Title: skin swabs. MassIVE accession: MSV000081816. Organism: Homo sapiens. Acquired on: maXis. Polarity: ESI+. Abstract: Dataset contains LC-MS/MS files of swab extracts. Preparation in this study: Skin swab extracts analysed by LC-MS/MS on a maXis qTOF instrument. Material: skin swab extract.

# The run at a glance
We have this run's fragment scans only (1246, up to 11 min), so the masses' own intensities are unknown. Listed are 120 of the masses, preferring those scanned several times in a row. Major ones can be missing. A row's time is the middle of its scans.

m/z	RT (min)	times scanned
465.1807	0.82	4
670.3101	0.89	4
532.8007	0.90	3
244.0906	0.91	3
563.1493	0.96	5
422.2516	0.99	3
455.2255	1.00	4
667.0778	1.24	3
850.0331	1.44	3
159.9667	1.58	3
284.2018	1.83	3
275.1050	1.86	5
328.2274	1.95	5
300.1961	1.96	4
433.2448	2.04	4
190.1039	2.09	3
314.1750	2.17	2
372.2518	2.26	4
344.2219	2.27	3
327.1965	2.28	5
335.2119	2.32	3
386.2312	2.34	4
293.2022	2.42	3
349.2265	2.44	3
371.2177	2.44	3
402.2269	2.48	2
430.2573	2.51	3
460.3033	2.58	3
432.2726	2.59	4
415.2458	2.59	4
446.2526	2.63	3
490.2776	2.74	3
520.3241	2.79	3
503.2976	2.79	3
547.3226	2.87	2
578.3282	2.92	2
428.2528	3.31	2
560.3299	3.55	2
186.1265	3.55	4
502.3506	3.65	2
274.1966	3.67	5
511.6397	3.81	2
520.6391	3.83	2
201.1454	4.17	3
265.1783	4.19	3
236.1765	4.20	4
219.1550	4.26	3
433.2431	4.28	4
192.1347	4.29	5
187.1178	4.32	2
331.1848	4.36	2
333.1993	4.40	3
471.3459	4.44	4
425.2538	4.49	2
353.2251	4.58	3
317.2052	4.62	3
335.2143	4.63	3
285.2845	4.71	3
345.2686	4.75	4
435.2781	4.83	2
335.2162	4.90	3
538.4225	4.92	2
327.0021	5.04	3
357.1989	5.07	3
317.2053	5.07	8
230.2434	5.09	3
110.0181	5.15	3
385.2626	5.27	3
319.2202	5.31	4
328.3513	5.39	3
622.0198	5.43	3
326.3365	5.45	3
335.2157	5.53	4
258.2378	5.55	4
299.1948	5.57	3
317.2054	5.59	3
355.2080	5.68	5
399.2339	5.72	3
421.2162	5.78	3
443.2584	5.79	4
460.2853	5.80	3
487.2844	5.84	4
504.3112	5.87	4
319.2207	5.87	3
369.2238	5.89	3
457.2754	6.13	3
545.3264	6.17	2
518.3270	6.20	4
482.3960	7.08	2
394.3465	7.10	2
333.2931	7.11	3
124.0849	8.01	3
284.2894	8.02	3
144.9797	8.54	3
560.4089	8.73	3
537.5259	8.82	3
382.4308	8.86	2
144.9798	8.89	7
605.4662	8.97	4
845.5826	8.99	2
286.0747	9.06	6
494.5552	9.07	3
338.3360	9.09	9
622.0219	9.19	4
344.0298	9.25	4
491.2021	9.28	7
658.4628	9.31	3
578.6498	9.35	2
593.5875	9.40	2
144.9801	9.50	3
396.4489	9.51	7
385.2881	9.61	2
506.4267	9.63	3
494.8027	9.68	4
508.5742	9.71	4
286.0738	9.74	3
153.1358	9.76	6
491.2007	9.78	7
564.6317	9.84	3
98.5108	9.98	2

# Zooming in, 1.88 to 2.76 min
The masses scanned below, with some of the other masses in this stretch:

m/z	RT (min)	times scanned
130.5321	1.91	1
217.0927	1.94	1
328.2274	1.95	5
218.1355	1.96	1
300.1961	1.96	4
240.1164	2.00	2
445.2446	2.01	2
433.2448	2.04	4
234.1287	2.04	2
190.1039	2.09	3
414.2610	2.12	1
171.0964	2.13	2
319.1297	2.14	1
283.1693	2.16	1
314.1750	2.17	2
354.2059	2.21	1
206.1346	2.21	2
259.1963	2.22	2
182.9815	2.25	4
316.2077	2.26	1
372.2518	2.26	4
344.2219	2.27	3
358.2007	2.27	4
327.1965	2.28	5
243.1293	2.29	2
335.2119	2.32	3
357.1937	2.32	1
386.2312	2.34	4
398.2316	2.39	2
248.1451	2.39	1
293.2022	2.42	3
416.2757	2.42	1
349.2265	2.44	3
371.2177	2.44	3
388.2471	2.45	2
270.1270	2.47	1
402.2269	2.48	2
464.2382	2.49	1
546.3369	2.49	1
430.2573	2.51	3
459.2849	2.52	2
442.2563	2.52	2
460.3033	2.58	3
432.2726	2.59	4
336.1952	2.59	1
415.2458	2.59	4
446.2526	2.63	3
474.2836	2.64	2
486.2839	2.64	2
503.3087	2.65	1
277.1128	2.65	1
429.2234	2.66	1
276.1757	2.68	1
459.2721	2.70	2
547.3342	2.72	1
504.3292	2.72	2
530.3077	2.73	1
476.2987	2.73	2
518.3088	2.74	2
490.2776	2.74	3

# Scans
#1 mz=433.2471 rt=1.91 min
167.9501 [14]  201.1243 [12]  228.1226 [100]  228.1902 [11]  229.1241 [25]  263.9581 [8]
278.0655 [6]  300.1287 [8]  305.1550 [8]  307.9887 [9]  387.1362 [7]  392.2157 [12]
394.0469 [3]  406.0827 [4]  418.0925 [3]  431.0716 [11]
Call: Tentatively Dexpanthenol, CC(C)(CO)C(O)C(=O)NCCCO (C9H19NO4, [2M+Na]+). Another ion of the same compound would help confirm this. Confidence 0.57.
Peak assignments: 305.1550 = C12H26NaO7+

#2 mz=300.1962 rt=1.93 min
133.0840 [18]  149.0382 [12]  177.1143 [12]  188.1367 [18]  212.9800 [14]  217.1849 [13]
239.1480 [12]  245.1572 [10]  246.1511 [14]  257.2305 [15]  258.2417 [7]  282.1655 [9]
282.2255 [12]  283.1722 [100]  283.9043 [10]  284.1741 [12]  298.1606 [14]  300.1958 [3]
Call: Tentatively Miltirone, CC(C)C1=Cc2ccc3c(c2C(=O)C1=O)CCCC3(C)C (C19H22O2, [M+NH4]+). This scan alone may not settle the call. Confidence 0.52.
Peak assignments: 300.1958 = precursor | 283.1722 = C19H23O2+ | 246.1511 = C15H20NO2+
Chance of each structure for C19H22O2 [M+NH4]+: Miltirone, CC(C)C1=Cc2ccc3c(c2C(=O)C1=O)CCCC3(C)C (0.52) | other (0.48)

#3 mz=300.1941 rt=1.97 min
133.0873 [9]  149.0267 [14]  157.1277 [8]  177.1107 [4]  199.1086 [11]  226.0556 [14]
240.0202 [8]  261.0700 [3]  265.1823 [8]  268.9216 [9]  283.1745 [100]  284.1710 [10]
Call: Best ion formula, uncertain: C19H26NO2+. This scan alone may not settle the call. Some main peaks are unassigned, so the spectrum may be mixed.

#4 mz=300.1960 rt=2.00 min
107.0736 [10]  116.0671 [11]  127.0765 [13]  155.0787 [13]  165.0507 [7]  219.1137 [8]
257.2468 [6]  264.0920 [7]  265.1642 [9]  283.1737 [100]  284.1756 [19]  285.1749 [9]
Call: Best ion formula, uncertain: C19H26NO2+.

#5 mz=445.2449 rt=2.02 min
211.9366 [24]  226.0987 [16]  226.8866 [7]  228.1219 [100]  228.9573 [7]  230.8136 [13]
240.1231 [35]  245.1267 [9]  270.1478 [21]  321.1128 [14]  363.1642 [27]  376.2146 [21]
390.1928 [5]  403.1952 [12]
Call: Tentative formulas, best first: C23H33N4O5+ 0.08. Losses from the precursor: C3H6 to 403.1952.

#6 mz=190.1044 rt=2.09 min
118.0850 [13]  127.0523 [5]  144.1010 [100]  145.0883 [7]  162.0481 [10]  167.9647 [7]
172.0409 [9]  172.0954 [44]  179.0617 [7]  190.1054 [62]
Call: The ion is C8H16NO4+. Confidence 0.92.
Peak assignments: 190.1054 = precursor | 172.0954 = C8H14NO3+ | 144.1010 = C7H14NO2+ | 118.0850 = C5H12NO2+

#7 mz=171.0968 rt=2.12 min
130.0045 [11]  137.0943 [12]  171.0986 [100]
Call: The ion is C7H16NaO3+. Another ion of the same compound would help confirm this.

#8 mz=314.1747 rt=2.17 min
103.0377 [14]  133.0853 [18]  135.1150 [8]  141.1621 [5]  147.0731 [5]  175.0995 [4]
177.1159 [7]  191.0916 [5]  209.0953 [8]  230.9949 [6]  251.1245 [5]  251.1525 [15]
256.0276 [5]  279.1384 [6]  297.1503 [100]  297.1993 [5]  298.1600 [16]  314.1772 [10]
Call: The ion is C19H24NO3+. This scan alone may not settle the call. Confidence 0.96.
Peak assignments: 314.1772 = precursor | 297.1503 = C19H21O3+ | 279.1384 = C19H19O2+ | 209.0953 = C15H13O+ | 135.1150 = C10H15+ | 103.0377 = C4H7O3+

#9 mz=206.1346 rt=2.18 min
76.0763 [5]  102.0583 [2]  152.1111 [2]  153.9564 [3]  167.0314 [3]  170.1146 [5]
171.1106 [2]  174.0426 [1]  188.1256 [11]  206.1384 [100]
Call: Losses from the precursor: H2O to 188.1256, 2 H2O to 170.1146. Fragments with one fitting formula: 76.0763 C3H10NO+.

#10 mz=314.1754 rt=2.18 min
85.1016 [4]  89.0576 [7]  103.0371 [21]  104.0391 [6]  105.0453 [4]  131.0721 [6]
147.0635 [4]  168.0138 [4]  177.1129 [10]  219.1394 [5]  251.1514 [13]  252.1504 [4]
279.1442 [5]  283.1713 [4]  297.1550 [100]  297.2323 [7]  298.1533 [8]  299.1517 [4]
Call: The ion is C19H24NO3+. This scan alone may not settle the call. Some main peaks are unassigned, so the spectrum may be mixed.

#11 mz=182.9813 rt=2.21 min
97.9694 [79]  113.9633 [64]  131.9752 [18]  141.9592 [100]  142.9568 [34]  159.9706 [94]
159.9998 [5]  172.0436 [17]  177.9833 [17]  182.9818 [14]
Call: Likely inorganic or metal-containing ion. Confidence 0.80.

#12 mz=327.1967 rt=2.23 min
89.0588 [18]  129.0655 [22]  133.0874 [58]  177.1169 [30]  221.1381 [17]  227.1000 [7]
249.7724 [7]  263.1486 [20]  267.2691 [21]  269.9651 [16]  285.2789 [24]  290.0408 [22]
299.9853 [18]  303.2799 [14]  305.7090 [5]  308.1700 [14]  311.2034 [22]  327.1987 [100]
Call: Best ion formula, uncertain: C18H31O3S+. This scan alone may not settle the call.

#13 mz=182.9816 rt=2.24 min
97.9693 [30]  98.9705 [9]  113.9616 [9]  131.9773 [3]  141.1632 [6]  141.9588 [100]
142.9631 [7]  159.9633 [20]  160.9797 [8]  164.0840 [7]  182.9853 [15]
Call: Likely inorganic or metal-containing ion. This scan alone may not settle the call. Confidence 0.78.

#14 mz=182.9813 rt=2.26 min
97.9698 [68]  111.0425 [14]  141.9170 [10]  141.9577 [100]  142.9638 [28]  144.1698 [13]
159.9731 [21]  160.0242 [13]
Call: Likely inorganic or metal-containing ion. This scan alone may not settle the call. Confidence 0.78.

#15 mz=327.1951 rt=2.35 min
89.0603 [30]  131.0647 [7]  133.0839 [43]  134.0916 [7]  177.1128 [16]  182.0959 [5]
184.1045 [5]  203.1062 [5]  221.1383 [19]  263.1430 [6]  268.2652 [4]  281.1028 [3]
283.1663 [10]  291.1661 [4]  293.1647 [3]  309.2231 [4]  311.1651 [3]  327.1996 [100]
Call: Best ion formula, uncertain: C18H31O3S+. This scan alone may not settle the call. Confidence 0.65.
Peak assignments: 327.1996 = precursor | 311.1651 = C17H27O3S+ | 263.1430 = C16H23OS+
Chance of each structure for C18H30O3S [M+H]+: Dodecylbenzenesulfonic acid, CCCCCCCCCCCCc1ccc(S(=O)(=O)O)cc1 (0.23) | other (0.77)

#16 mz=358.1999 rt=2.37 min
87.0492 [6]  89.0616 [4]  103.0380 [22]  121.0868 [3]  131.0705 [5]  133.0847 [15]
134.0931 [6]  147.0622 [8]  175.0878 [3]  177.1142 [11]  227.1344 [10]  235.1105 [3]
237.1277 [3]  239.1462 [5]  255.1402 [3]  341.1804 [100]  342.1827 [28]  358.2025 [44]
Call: Best ion formula, uncertain: C21H28NO4+. This scan alone may not settle the call.

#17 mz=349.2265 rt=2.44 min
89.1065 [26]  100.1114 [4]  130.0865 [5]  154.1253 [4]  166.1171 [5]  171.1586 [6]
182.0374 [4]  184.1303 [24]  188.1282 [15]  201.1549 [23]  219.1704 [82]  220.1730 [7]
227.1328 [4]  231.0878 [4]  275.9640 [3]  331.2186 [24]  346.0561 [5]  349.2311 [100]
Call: Tentative formulas, best first: C15H33N4O3S+ 0.49. Losses from the precursor: H2O to 331.2186. Fragments with one fitting formula: 100.1114 C6H14N+, 89.1065 C4H13N2+.

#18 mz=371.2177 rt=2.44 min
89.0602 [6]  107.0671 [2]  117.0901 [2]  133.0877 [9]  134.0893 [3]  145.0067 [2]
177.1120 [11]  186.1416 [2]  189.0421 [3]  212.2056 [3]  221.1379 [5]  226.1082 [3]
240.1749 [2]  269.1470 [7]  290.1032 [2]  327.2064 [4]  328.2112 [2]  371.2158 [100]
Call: Best ion formula, uncertain: C21H32NaO4+. Another ion of the same compound would help confirm this.

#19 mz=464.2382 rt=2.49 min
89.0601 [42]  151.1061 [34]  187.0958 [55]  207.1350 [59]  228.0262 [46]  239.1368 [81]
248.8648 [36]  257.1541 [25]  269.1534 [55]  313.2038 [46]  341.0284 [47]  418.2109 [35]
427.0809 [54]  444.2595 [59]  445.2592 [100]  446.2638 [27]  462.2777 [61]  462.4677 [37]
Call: Fragments with one fitting formula: 151.1061 C5H15N2O3+, 89.0601 C4H9O2+. Often a marker: 89.0601 (polyethylene glycol unit); isomers are possible.

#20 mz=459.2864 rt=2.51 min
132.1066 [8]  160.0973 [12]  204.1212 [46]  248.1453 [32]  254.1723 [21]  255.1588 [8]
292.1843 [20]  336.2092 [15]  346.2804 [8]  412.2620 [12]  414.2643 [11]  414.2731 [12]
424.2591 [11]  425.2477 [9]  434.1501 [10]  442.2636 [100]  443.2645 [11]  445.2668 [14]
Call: Best ion formula, uncertain: C19H43N2O10+. Another ion of the same compound would help confirm this. Confidence 0.54.
Peak assignments: 442.2636 = C19H40NO10+ | 425.2477 = C18H37N2O9+ | 414.2731 = C18H40NO9+ | 414.2643 = C18H40NO9+ | 248.1453 = C18H18N+ | 204.1212 = C9H18NO4+ | 160.0973 = C7H14NO3+

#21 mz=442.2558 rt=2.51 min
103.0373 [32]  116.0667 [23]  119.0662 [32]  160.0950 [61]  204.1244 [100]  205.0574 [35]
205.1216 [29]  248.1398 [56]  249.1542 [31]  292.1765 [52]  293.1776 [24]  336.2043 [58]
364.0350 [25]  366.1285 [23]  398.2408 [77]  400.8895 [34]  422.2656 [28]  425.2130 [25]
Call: Fragments with one fitting formula: 103.0373 C4H7O3+.

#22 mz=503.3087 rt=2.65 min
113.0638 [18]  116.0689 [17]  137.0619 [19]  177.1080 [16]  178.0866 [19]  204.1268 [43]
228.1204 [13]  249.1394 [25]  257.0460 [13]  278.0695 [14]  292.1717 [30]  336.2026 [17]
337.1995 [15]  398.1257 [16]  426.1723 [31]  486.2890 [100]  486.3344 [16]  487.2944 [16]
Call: Best ion formula, uncertain: C22H47O12+. This scan alone may not settle the call. Some main peaks are unassigned, so the spectrum may be mixed.

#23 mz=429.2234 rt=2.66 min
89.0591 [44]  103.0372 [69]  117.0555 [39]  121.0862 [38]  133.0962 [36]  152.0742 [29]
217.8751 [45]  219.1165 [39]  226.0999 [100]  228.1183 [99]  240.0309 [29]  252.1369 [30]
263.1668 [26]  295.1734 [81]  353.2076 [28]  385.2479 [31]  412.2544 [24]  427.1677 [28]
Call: [2M+Na]+ of C9H17NO4; a weak lead is 3-hydroxypropionyl leucine, CC(C)CC(NC(=O)CCO)C(=O)O or something close to it. Another ion of the same compound would help confirm this. Confidence 0.53.
Peak assignments: 295.1734 = C13H27O7+ | 263.1668 = C16H23O3+ | 228.1183 = C9H19NNaO4+ | 133.0962 = C5H13N2O2+ | 121.0862 = C5H13O3+ | 117.0555 = C5H9O3+ | 103.0372 = C4H7O3+ | 89.0591 = C4H9O2+

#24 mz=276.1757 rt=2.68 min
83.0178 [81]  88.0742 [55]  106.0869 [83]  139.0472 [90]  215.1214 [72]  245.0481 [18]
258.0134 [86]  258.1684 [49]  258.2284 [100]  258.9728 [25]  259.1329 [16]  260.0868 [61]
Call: Fragments with one fitting formula: 106.0869 C4H12NO2+, 88.0742 C4H10NO+.

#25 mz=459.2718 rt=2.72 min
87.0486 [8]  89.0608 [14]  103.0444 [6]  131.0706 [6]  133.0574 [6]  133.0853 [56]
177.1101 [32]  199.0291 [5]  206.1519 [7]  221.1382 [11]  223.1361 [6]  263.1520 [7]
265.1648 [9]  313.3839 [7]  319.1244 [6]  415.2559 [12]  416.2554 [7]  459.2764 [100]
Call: Best ion formula, uncertain: C20H44O9P+. Confidence 0.58.
Peak assignments: 459.2764 = precursor | 265.1648 = C12H25O6+ | 221.1382 = C10H21O5+ | 177.1101 = C8H17O4+ | 133.0853 = C6H13O3+ | 131.0706 = C6H11O3+ | 89.0608 = C4H9O2+
Chance of each structure for C20H43O9P [M+H]+: CCCCCCCCCCOCCOCCOCCOCCOCCOP(=O)(O)O (0.38) | other (0.62)

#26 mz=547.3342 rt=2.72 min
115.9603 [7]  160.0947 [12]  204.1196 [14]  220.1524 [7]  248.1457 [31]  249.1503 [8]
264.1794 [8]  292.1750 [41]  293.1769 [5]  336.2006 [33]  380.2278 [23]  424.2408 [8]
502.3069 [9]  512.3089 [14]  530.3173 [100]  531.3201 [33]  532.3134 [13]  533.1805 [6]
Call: Best ion formula, uncertain: C24H51O13+. This scan alone may not settle the call. Some main peaks are unassigned, so the spectrum may be mixed.

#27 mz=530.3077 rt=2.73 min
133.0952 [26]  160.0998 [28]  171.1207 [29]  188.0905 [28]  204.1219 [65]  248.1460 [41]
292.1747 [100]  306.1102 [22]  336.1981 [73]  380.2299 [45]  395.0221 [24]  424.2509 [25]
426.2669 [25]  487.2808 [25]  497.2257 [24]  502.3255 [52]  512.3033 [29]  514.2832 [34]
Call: Fragments with one fitting formula: 133.0952 C5H13N2O2+.

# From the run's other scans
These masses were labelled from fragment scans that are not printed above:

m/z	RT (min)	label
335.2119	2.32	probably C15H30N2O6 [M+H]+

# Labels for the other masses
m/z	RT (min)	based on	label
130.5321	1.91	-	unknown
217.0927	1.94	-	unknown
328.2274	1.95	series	likely a PEG-type polymer or detergent, in a series with steps of C2H4O
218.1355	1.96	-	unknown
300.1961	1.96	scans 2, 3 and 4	tentatively Miltirone, C19H22O2 [M+NH4]+, though it lies in a PEG-type series
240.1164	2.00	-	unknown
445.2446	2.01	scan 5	unknown
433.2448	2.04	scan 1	tentatively Dexpanthenol, C9H19NO4 [2M+Na]+
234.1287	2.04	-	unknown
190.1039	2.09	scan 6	C8H16NO4+
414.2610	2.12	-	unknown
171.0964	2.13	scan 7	probably C7H16NaO3+
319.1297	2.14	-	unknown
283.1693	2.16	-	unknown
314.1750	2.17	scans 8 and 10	probably C19H24NO3+
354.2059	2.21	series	likely a PEG-type polymer or detergent, in a series with steps of C2H4O
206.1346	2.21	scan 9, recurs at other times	unknown (perhaps background, or a peak's tail)
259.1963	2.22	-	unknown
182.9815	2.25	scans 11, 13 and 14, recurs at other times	probably an inorganic or metal-containing ion (perhaps background, or a peak's tail)
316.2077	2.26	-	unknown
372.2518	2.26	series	likely a PEG-type polymer or detergent, in a series with steps of C2H4O
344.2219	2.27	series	likely a PEG-type polymer or detergent, in a series with steps of C2H4O
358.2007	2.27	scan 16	tentatively C21H28NO4+
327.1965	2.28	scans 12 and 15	tentatively C18H31O3S+
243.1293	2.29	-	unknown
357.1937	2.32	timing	probably [M+Na]+ of the molecule that gives 335.2119 (C15H30N2O6)
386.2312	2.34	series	likely a PEG-type polymer or detergent, in a series with steps of C2H4O
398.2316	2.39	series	likely a PEG-type polymer or detergent, in a series with steps of C2H4O
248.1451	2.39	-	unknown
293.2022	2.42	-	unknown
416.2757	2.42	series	likely a PEG-type polymer or detergent, in a series with steps of C2H4O
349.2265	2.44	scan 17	unknown
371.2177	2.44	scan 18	tentatively C21H32NaO4+, in a PEG-type series, so probably a contaminant
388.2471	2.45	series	likely a PEG-type polymer or detergent, in a series with steps of C2H4O
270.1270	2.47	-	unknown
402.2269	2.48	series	likely a PEG-type polymer or detergent, in a series with steps of C2H4O
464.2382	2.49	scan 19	unknown
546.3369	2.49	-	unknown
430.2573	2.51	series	likely a PEG-type polymer or detergent, in a series with steps of C2H4O
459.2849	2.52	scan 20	tentatively C19H43N2O10+
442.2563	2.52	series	likely a PEG-type polymer or detergent, in a series with steps of C2H4O
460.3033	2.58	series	likely a PEG-type polymer or detergent, in a series with steps of C2H4O
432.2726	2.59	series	likely a PEG-type polymer or detergent, in a series with steps of C2H4O
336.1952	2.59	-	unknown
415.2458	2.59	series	likely a PEG-type polymer or detergent, in a series with steps of C2H4O
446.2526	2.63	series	likely a PEG-type polymer or detergent, in a series with steps of C2H4O
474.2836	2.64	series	likely a PEG-type polymer or detergent, in a series with steps of C2H4O
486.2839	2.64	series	likely a PEG-type polymer or detergent, in a series with steps of C2H4O
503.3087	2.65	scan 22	tentatively C22H47O12+ (the spectrum may be mixed)
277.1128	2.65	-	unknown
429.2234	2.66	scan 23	tentatively 3-hydroxypropionyl leucine or an isomer, C9H17NO4 [2M+Na]+
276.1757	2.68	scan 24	unknown
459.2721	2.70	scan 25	tentatively C20H44O9P+, in a PEG-type series, so probably a contaminant
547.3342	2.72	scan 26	tentatively C24H51O13+ (the spectrum may be mixed)
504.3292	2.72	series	likely a PEG-type polymer or detergent, in a series with steps of C2H4O
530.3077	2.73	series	likely a PEG-type polymer or detergent, in a series with steps of C2H4O
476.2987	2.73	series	likely a PEG-type polymer or detergent, in a series with steps of C2H4O
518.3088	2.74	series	likely a PEG-type polymer or detergent, in a series with steps of C2H4O
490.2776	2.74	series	likely a PEG-type polymer or detergent, in a series with steps of C2H4O

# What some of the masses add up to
- At 2.32 min, 2 masses probably come from one molecule, C15H30N2O6: 335.2119 [M+H]+ and 357.1937 [M+Na]+.